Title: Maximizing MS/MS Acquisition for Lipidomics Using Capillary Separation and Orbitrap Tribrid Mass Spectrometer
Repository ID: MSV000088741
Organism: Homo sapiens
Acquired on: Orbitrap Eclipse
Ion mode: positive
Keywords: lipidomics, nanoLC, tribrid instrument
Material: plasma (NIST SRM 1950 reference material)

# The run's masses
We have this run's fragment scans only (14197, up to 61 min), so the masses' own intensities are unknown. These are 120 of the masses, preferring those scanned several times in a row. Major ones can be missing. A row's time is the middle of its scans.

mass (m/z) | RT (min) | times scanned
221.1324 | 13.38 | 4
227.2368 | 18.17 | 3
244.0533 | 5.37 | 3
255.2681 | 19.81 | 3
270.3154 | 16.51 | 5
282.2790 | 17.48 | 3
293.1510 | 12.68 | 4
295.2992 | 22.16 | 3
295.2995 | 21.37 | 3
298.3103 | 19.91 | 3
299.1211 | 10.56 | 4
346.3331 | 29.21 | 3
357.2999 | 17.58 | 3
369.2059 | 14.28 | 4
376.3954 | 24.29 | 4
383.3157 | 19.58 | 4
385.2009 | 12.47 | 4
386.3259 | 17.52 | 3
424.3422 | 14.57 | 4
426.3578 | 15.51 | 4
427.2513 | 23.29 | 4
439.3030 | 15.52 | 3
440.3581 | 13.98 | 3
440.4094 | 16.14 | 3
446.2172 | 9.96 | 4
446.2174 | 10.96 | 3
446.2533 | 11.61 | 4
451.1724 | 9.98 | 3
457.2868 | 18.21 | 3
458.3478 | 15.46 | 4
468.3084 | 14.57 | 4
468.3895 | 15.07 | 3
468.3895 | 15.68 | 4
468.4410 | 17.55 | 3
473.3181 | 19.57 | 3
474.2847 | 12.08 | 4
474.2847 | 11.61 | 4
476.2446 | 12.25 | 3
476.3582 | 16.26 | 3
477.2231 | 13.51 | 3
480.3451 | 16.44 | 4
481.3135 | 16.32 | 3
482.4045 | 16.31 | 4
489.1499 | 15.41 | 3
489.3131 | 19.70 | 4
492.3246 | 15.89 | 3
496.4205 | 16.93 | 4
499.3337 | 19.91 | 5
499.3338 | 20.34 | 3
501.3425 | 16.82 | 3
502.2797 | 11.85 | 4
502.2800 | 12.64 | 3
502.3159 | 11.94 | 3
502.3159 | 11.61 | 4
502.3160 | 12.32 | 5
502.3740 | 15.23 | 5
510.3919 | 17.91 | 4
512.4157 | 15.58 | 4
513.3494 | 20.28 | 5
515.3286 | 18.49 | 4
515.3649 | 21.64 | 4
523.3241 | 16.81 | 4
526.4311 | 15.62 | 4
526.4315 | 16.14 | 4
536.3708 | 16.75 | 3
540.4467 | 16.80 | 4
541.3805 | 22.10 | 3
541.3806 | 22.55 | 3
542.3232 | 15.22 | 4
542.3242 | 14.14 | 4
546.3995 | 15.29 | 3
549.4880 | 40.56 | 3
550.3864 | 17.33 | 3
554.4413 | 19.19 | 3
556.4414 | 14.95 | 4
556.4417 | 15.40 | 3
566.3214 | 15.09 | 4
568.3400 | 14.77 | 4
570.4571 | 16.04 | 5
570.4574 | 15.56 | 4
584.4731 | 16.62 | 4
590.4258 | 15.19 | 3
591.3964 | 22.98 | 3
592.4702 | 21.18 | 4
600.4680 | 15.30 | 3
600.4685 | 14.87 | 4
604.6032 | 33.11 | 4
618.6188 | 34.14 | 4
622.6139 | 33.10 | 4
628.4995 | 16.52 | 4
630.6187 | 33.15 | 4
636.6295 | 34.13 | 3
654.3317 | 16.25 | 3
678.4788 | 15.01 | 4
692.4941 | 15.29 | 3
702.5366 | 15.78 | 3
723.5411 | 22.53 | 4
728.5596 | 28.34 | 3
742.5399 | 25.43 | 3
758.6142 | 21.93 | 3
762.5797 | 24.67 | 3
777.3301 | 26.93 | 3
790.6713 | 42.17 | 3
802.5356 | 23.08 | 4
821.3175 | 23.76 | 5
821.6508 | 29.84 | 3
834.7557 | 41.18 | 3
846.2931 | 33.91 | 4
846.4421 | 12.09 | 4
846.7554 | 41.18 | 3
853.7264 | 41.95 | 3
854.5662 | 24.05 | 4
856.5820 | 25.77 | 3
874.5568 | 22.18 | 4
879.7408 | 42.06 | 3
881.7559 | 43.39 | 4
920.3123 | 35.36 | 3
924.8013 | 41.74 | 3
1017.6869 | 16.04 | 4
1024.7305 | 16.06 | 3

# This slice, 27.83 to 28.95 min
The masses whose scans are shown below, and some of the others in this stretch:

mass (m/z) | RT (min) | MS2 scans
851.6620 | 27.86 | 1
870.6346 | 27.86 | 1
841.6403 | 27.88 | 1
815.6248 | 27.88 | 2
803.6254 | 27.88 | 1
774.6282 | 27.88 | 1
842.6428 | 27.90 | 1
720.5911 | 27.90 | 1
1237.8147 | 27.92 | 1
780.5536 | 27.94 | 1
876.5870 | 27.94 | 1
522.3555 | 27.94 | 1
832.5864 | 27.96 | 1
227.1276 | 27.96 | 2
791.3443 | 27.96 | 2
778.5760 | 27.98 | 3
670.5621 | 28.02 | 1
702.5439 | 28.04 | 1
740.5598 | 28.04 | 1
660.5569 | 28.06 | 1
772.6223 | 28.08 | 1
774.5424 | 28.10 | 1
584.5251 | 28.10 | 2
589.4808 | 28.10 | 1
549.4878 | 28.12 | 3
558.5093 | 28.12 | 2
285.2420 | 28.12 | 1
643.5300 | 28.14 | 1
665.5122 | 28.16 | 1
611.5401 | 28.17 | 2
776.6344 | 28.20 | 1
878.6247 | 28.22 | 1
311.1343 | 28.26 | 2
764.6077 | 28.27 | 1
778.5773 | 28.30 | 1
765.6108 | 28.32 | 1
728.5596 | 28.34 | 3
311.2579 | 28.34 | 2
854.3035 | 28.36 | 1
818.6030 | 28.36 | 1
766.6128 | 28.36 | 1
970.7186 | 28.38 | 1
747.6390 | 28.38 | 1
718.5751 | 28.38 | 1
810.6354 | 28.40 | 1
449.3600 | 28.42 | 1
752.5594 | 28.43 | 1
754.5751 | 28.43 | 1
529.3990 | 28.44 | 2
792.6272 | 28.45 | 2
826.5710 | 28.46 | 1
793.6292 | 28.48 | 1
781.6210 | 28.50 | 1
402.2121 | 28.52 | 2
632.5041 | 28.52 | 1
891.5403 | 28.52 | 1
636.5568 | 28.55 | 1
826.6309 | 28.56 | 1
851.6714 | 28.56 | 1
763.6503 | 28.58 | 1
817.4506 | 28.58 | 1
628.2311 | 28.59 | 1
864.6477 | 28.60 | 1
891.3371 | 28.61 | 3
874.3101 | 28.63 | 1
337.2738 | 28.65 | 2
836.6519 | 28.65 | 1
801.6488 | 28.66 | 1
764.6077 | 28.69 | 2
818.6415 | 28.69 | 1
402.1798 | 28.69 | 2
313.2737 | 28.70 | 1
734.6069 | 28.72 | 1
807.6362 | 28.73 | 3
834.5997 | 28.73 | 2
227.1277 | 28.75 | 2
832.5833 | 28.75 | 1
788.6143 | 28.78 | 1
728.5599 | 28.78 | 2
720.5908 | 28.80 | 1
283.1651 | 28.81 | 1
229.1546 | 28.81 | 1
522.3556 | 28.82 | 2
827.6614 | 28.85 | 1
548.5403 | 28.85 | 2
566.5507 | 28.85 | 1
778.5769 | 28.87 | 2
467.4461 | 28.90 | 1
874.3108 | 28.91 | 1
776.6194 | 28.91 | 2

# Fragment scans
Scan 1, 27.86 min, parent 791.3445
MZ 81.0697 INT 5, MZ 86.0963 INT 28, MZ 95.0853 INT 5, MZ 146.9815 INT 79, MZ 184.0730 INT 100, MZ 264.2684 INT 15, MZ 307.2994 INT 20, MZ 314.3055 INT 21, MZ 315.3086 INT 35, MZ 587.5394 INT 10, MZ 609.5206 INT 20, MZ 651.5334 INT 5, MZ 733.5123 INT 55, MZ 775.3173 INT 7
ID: Low-mass fragments fit 95.0853 C7H11+, 86.0963 C5H12N+, 81.0697 C6H9+.

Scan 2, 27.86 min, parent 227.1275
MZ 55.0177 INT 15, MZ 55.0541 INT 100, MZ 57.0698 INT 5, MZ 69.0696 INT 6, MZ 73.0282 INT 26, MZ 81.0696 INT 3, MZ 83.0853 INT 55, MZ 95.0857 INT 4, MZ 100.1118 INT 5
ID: C12H19O4+; most likely C12H18O4 as [M+H]+. No structure assigned. Confidence 0.98.
Candidates for C12H18O4 [M+H]+, with the chance of each:
  1,6-Bis(acryloyloxy)hexane, C=CC(=O)OCCCCCCOC(=O)C=C: 49%
  (3-methyl-5-prop-2-enoyloxypentyl) prop-2-enoate, C=CC(=O)OCCC(C)CCOC(=O)C=C: 7%
  2-prop-2-enoyloxyhexyl prop-2-enoate, C=CC(=O)OCC(CCCC)OC(=O)C=C: 4%
  5-prop-2-enoyloxyhexyl prop-2-enoate, C=CC(=O)OCCCCC(C)OC(=O)C=C: 4%
  something else: 36%
Peak assignments:
  95.0857 = C7H11+
  83.0853 = C6H11+
  73.0282 = C3H5O2+
  69.0696 = C5H9+
  57.0698 = C4H9+
  55.0541 = C4H7+
  55.0177 = C3H3O+

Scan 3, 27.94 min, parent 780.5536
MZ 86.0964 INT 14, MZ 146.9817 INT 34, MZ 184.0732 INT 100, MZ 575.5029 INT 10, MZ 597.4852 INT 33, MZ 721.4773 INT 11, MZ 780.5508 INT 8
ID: Ion formula C42H80NNaO8P+; adduct and structure open. Confidence 0.99.
Peak assignments:
  780.5508 = C42H80NNaO8P+ precursor
  721.4773 = C39H71NaO8P+ (loss of C3H9N)
  575.5029 = C37H67O4+
  146.9817 = C2H5NaO4P+
  86.0964 = C5H12N+

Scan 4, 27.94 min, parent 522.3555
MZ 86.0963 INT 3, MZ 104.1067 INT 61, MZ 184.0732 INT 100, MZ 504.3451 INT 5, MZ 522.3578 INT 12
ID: Fragments are those of a lysophosphatidylcholine. Mass fits LPC 18:1, C26H52NO7P, as [M+H]+.
Peak assignments:
  522.3578 = C26H53NO7P+ precursor
  504.3451 = C26H51NO6P+ (loss of H2O)
  184.0732 = C5H15NO4P+
  104.1067 = C5H14NO+

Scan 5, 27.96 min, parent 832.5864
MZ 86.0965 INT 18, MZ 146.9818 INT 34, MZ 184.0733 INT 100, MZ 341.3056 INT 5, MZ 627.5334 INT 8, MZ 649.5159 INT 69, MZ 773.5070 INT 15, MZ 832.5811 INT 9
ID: Ion formula C46H84NNaO8P+; adduct and structure open. Confidence 0.97. Likely class: Glycerophospholipids.
Peak assignments:
  832.5811 = C46H84NNaO8P+ precursor
  773.5070 = C43H75NaO8P+ (loss of C3H9N)
  627.5334 = C41H71O4+
  146.9818 = C2H5NaO4P+
  86.0965 = C5H12N+

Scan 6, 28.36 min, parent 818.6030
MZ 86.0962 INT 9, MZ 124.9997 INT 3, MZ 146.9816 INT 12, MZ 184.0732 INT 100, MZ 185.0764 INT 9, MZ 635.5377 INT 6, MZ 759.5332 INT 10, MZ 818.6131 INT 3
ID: C48H85NO7P+; most likely C48H84NO7P as [M+H]+. No structure assigned. Confidence 0.86.
Peak assignments:
  818.6131 = C48H85NO7P+ precursor
  184.0732 = C5H15NO4P+
  86.0962 = C5H12N+

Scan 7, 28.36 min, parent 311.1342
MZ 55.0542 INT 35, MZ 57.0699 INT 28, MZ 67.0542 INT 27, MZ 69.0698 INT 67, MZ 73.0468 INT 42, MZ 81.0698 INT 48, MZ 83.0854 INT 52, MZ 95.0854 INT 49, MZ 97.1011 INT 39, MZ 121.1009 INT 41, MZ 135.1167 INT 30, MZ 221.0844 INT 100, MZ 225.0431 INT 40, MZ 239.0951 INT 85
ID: Likely metal adduct ion. Confidence 0.87.

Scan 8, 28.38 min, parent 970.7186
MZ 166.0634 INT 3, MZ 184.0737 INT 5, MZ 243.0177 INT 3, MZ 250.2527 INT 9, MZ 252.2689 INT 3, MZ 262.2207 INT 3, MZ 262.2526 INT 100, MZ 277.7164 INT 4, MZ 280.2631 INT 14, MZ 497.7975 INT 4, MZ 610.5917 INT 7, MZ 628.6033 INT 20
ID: Tentatively the lipid Hex2Cer 42:3;O2 (C54H99NO13, [M+H]+). Confidence 0.70.
Peak assignments:
  628.6033 = C42H78NO2+
  610.5917 = C42H76NO+
  280.2631 = C18H34NO+
  262.2526 = C18H32N+
  250.2527 = C17H32N+

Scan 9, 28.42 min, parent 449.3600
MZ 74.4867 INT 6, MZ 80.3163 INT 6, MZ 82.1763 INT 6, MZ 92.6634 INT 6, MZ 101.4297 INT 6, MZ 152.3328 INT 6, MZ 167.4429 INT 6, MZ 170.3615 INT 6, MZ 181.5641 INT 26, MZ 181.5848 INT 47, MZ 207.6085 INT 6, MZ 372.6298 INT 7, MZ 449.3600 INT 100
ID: Ion formula C26H50NaO4+; adduct and structure open. Another ion of the same compound would help confirm this.

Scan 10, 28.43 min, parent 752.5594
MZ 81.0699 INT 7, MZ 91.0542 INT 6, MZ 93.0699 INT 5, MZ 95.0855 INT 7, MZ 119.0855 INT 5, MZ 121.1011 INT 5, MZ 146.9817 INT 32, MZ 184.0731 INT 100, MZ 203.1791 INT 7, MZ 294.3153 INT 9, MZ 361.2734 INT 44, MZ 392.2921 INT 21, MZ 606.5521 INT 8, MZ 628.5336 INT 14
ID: Best ion formula, uncertain: C43H79NO7P+. This scan alone may not settle the call. Confidence 0.89.
Peak assignments:
  392.2921 = C20H43NO4P+
  361.2734 = C23H37O3+
  294.3153 = C20H40N+
  203.1791 = C15H23+
  184.0731 = C5H15NO4P+
  121.1011 = C9H13+
  119.0855 = C9H11+
  95.0855 = C7H11+
  93.0699 = C7H9+
  91.0542 = C7H7+
  81.0699 = C6H9+

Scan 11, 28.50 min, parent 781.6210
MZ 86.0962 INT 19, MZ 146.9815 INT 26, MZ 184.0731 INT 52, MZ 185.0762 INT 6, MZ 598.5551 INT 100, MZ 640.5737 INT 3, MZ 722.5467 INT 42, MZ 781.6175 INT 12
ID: C43H87N2NaO6P+; most likely C43H87N2O6P as [M+Na]+. No structure assigned. This scan alone may not settle the call. Confidence 0.84.
Peak assignments:
  781.6175 = C43H87N2NaO6P+ precursor
  598.5551 = C40H72NO2+
  146.9815 = C2H5NaO4P+
  86.0962 = C5H12N+

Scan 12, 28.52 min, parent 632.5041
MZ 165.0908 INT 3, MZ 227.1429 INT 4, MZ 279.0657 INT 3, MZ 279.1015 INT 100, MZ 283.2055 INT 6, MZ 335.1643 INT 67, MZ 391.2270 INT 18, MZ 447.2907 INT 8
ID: Formula candidates: C42H66NO3+ 0.78. If C42H66NO3+: peaks explained: 391.2270 C26H31O3+, 335.1643 C22H23O3+, 283.2055 C20H27O+, 279.1015 C18H15O3+, 227.1429 C16H19O+.

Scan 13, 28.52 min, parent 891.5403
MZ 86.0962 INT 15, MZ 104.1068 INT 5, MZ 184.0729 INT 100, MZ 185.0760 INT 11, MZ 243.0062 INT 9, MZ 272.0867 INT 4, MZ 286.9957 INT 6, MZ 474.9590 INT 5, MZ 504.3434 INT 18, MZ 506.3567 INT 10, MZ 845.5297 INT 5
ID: Low-mass fragments fit 104.1068 C5H14NO+, 86.0962 C5H12N+.

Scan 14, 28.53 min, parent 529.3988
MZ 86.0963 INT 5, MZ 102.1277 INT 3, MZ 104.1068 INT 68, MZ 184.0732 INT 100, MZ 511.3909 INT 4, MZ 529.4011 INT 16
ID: Formula candidates: C25H58N2O7P+ 0.30. Low-mass fragments fit 104.1068 C5H14NO+, 86.0963 C5H12N+. Commonly read as 104.1068 (choline), though other structures fit.

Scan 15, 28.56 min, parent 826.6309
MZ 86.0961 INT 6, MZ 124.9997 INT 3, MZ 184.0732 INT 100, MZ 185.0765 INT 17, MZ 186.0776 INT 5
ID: Best ion formula, uncertain: C47H89NO8P+. Confidence 0.87.
Peak assignments:
  184.0732 = C5H15NO4P+
  86.0961 = C5H12N+

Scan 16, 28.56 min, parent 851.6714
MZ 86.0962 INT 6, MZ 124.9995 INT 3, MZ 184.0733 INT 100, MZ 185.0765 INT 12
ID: Tentatively the lipid PC O-42:5 (C50H92NO7P, [M+H]+). The selected precursor is its M+1 isotope peak. Confidence 0.70.

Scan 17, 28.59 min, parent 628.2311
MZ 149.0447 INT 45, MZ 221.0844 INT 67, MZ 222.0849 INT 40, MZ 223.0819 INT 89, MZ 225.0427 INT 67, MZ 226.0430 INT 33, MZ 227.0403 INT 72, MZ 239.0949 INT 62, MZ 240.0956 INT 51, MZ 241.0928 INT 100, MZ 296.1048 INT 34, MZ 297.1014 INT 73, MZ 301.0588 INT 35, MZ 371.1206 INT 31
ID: No annotation.

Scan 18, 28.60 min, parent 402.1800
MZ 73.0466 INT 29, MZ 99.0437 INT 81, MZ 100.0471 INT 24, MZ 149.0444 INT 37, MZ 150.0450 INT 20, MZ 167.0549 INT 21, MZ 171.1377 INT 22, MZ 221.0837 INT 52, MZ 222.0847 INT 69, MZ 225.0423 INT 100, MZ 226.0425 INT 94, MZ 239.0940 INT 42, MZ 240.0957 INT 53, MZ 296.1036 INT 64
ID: Low-mass fragments fit 171.1377 C10H19O2+, 149.0444 C5H9O5+, 99.0437 C5H7O2+.

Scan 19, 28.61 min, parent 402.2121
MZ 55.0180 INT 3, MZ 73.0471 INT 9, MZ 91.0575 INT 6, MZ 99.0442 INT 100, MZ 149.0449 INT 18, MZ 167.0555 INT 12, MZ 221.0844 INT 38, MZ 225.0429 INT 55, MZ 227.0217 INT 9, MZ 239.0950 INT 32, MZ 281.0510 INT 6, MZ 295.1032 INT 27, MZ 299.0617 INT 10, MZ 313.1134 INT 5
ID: Likely siloxane background ion. Confidence 0.95.

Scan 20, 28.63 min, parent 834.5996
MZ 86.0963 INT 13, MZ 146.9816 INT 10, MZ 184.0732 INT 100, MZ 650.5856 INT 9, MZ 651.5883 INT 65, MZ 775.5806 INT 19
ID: C48H85NO8P+; most likely C48H84NO8P as [M+H]+. No structure assigned. This scan alone may not settle the call. Confidence 0.83.
Peak assignments:
  651.5883 = C41H79O5+
  650.5856 = C44H76NO2+
  184.0732 = C5H15NO4P+
  86.0963 = C5H12N+

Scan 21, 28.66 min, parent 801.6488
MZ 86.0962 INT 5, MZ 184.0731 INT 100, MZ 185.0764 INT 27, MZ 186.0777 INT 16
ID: Best ion formula, uncertain: C45H90N2O7P+. This scan alone may not settle the call. Confidence 0.74.
Peak assignments:
  184.0731 = C5H15NO4P+
  86.0962 = C5H12N+

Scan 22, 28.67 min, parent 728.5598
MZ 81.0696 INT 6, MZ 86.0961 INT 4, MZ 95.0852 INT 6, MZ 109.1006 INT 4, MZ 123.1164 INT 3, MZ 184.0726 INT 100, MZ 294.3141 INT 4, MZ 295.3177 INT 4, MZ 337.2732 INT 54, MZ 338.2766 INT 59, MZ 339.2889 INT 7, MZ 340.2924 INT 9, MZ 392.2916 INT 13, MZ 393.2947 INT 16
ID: Best ion formula, uncertain: C41H79NO7P+. Confidence 0.84.
Peak assignments:
  392.2916 = C20H43NO4P+
  339.2889 = C21H39O3+
  337.2732 = C21H37O3+
  184.0726 = C5H15NO4P+
  95.0852 = C7H11+
  86.0961 = C5H12N+
  81.0696 = C6H9+

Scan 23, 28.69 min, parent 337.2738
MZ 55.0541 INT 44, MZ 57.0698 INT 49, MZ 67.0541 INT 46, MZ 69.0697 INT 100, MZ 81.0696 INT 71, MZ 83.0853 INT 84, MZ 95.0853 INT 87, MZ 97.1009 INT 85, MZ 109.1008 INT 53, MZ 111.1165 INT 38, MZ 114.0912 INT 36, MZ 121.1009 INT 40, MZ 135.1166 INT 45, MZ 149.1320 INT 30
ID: Ion formula C21H37O3+; adduct and structure open. Possibly formed in the source. Confidence 0.95.
Peak assignments:
  149.1320 = C11H17+
  135.1166 = C10H15+
  121.1009 = C9H13+
  111.1165 = C8H15+
  109.1008 = C8H13+
  97.1009 = C7H13+
  95.0853 = C7H11+
  83.0853 = C6H11+
  81.0696 = C6H9+
  69.0697 = C5H9+
  67.0541 = C5H7+
  57.0698 = C4H9+
  55.0541 = C4H7+

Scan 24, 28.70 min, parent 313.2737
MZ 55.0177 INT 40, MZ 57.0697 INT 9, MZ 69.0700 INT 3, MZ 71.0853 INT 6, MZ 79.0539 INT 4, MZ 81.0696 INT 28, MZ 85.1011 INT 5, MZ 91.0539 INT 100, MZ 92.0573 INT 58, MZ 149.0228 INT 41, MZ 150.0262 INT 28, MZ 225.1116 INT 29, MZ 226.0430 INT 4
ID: Best ion formula, uncertain: C19H37O3+. This scan alone may not settle the call. Confidence 0.77.
Peak assignments:
  91.0539 = C7H7+
  85.1011 = C6H13+
  81.0696 = C6H9+
  79.0539 = C6H7+
  71.0853 = C5H11+
  57.0697 = C4H9+
  55.0177 = C3H3O+

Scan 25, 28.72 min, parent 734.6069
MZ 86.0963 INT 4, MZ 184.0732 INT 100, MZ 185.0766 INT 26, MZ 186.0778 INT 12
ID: ether phosphatidylcholine; PC O-33:0; C41H84NO7P; [M+H]+.
Peak assignments:
  184.0732 = C5H15NO4P+
  86.0963 = C5H12N+

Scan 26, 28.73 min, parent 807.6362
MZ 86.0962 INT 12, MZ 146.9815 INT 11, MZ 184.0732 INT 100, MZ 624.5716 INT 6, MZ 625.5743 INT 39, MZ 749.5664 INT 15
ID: Ion formula C45H89N2NaO6P+; adduct and structure open. This scan alone may not settle the call. Confidence 0.95.
Peak assignments:
  146.9815 = C2H5NaO4P+
  86.0962 = C5H12N+

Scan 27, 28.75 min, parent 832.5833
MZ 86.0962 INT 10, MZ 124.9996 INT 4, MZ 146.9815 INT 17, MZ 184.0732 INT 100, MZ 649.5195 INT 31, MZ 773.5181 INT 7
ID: C48H83NO8P+; most likely C48H82NO8P as [M+H]+. No structure assigned. Confidence 0.96.
Peak assignments:
  184.0732 = C5H15NO4P+
  86.0962 = C5H12N+

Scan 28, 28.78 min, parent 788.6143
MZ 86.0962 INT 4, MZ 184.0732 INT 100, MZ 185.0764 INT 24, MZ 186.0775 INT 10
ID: Lipid: PC 36:1 (C44H86NO8P, [M+H]+).
Peak assignments:
  184.0732 = C5H15NO4P+
  86.0962 = C5H12N+

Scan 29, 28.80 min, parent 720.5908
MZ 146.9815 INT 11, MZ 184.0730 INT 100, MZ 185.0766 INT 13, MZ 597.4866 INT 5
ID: [M+H]+ of PC O-32:0, C40H82NO7P. Confidence 0.90.
Peak assignments:
  184.0730 = C5H15NO4P+

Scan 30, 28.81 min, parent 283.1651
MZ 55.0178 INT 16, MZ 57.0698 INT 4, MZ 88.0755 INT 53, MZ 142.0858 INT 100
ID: Best ion formula, uncertain: C14H23N2O4+. Confidence 0.74.
Peak assignments:
  142.0858 = C7H12NO2+
  88.0755 = C4H10NO+
  55.0178 = C3H3O+

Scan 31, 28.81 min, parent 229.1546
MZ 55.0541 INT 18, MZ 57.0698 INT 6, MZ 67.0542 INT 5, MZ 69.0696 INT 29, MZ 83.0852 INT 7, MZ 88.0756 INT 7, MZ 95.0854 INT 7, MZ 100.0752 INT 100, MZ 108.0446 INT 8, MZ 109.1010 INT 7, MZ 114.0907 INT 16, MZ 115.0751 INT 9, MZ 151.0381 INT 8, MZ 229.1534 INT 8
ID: Best ion formula, uncertain: C11H21N2O3+. Confidence 0.81.
Peak assignments:
  229.1534 = C11H21N2O3+ precursor
  115.0751 = C6H11O2+
  114.0907 = C6H12NO+
  109.1010 = C8H13+
  108.0446 = C6H6NO+
  100.0752 = C5H10NO+
  95.0854 = C7H11+
  88.0756 = C4H10NO+
  83.0852 = C6H11+
  69.0696 = C5H9+
  67.0542 = C5H7+
  57.0698 = C4H9+
  55.0541 = C4H7+

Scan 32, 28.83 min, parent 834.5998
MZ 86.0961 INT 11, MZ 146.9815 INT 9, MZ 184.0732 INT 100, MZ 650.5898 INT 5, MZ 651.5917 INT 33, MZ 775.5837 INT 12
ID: C48H85NO8P+; most likely C48H84NO8P as [M+H]+. No structure assigned. Confidence 0.96.
Peak assignments:
  775.5837 = C46H82NO6P+•
  651.5917 = C41H79O5+
  184.0732 = C5H15NO4P+
  86.0961 = C5H12N+

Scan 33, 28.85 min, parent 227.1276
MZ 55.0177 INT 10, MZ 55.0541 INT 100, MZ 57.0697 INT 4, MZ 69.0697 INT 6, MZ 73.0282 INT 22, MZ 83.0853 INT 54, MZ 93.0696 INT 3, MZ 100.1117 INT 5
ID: C12H19O4+; most likely C12H18O4 as [M+H]+. No structure assigned. Confidence 0.98.
Candidates for C12H18O4 [M+H]+, with the chance of each:
  1,6-Bis(acryloyloxy)hexane, C=CC(=O)OCCCCCCOC(=O)C=C: 48%
  (3-methyl-5-prop-2-enoyloxypentyl) prop-2-enoate, C=CC(=O)OCCC(C)CCOC(=O)C=C: 7%
  2-prop-2-enoyloxyhexyl prop-2-enoate, C=CC(=O)OCC(CCCC)OC(=O)C=C: 4%
  5-prop-2-enoyloxyhexyl prop-2-enoate, C=CC(=O)OCCCCC(C)OC(=O)C=C: 4%
  something else: 37%
Peak assignments:
  83.0853 = C6H11+
  73.0282 = C3H5O2+
  69.0697 = C5H9+
  57.0697 = C4H9+
  55.0541 = C4H7+
  55.0177 = C3H3O+

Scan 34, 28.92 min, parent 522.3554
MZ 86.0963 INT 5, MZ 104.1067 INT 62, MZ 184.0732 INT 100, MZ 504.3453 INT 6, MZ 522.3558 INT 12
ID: Lipid: LPC 18:1 (C26H52NO7P, [M+H]+).
Peak assignments:
  522.3558 = C26H53NO7P+ precursor
  504.3453 = C26H51NO6P+ (loss of H2O)
  184.0732 = C5H15NO4P+
  104.1067 = C5H14NO+
  86.0963 = C5H12N+

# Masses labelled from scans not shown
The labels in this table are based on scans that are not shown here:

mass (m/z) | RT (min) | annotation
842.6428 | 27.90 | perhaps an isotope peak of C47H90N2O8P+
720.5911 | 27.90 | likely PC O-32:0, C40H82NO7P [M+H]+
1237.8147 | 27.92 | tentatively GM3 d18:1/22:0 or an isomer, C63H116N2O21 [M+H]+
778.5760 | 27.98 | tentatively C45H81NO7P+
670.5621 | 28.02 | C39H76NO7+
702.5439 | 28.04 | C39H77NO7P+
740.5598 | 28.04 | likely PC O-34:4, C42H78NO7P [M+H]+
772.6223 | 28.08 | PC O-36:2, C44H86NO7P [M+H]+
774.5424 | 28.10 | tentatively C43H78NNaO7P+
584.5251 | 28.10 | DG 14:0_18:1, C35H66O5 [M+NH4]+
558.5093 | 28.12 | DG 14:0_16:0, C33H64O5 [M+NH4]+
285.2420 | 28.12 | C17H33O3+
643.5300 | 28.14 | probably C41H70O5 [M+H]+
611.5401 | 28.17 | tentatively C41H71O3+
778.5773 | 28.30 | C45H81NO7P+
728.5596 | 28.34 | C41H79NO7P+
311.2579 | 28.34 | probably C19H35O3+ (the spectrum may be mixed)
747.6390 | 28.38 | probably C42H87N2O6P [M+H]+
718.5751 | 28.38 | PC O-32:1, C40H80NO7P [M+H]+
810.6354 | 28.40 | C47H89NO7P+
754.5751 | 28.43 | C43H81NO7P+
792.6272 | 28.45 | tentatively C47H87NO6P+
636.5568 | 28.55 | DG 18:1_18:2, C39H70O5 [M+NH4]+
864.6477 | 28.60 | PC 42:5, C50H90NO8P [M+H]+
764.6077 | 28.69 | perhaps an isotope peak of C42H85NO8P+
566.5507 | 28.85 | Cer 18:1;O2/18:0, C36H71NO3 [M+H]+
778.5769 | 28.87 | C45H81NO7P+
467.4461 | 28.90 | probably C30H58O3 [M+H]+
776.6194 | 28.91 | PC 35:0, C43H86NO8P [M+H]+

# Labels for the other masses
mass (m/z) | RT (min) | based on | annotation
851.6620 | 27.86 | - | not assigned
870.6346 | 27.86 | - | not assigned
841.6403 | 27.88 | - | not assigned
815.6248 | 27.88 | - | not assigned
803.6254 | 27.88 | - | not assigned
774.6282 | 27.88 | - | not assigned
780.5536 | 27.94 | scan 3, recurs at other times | C42H80NNaO8P+ (perhaps background, or a peak's tail)
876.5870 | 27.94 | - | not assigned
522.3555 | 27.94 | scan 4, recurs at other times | LPC 18:1, C26H52NO7P [M+H]+ (perhaps background, or a peak's tail)
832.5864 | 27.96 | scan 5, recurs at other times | C46H84NNaO8P+ (perhaps background, or a peak's tail)
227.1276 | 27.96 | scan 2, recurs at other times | probably C12H18O4 [M+H]+ (perhaps background, or a peak's tail)
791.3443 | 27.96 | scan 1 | not assigned
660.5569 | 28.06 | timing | probably [M+NH4]+ of the molecule that gives 643.5300 (C41H70O5)
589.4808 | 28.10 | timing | probably [M+Na]+ of the molecule that gives 584.5251 (DG 14:0_18:1)
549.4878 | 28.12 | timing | probably [M+H-H2O]+ of the molecule that gives 584.5251 (DG 14:0_18:1)
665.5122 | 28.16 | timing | probably [M+Na]+ of the molecule that gives 643.5300 (C41H70O5)
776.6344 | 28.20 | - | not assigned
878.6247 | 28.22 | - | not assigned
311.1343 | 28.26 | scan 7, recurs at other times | probably a metal adduct ion (perhaps background, or a peak's tail)
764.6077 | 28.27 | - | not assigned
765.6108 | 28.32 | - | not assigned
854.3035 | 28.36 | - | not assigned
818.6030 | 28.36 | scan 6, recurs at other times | probably C48H84NO7P [M+H]+ (perhaps background, or a peak's tail)
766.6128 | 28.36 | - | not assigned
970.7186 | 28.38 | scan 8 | tentatively Hex2Cer 42:3;O2, C54H99NO13 [M+H]+
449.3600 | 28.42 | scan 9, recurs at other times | probably C26H50NaO4+ (perhaps background, or a peak's tail)
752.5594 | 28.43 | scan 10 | tentatively C43H79NO7P+
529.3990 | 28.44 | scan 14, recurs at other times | not assigned (perhaps background, or a peak's tail)
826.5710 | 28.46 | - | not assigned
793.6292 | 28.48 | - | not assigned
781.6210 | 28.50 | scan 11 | probably C43H87N2O6P [M+Na]+
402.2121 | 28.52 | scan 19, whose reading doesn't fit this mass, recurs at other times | not assigned (perhaps background, or a peak's tail)
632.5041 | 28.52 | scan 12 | not assigned
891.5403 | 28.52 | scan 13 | not assigned
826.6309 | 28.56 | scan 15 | tentatively C47H89NO8P+
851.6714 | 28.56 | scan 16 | perhaps an isotope peak of C50H93NO7P+
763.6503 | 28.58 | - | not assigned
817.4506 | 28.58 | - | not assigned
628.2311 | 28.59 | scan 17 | not assigned
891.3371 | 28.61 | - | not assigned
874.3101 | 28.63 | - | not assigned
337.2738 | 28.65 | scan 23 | C21H37O3+
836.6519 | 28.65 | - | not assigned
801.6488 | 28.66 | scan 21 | tentatively C45H90N2O7P+
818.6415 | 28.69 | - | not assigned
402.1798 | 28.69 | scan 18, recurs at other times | not assigned (perhaps background, or a peak's tail)
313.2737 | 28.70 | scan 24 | tentatively C19H37O3+
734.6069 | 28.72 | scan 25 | PC O-33:0, C41H84NO7P [M+H]+
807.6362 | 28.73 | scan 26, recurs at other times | probably C45H89N2NaO6P+ (perhaps background, or a peak's tail)
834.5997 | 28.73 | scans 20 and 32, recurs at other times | probably C48H84NO8P [M+H]+ (perhaps background, or a peak's tail)
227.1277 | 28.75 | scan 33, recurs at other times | probably C12H18O4 [M+H]+ (perhaps background, or a peak's tail)
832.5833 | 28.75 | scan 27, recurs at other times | probably C48H82NO8P [M+H]+ (perhaps background, or a peak's tail)
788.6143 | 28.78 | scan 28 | PC 36:1, C44H86NO8P [M+H]+
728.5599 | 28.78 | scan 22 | tentatively C41H79NO7P+
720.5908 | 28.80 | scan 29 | PC O-32:0, C40H82NO7P [M+H]+
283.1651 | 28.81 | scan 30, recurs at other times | tentatively C14H23N2O4+ (perhaps background, or a peak's tail)
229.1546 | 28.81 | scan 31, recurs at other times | tentatively C11H21N2O3+ (perhaps background, or a peak's tail)
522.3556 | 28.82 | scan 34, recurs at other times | LPC 18:1, C26H52NO7P [M+H]+ (perhaps background, or a peak's tail)
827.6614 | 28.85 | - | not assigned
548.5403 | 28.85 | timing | probably [M+H-H2O]+ of the molecule that gives 566.5507 (Cer 18:1;O2/18:0)
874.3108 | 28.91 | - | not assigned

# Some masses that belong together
- At 28.10 min, 3 masses probably come from one molecule, DG 14:0_18:1 (C35H66O5): 584.5251 [M+NH4]+, 589.4808 [M+Na]+ and 549.4878 [M+H-H2O]+.
- At 28.14 min, 3 masses probably come from one molecule, C41H70O5: 643.5300 [M+H]+, 665.5122 [M+Na]+ and 660.5569 [M+NH4]+.
- At 28.85 min, 2 masses probably come from one molecule, Cer 18:1;O2/18:0 (C36H71NO3): 566.5507 [M+H]+ and 548.5403 [M+H-H2O]+.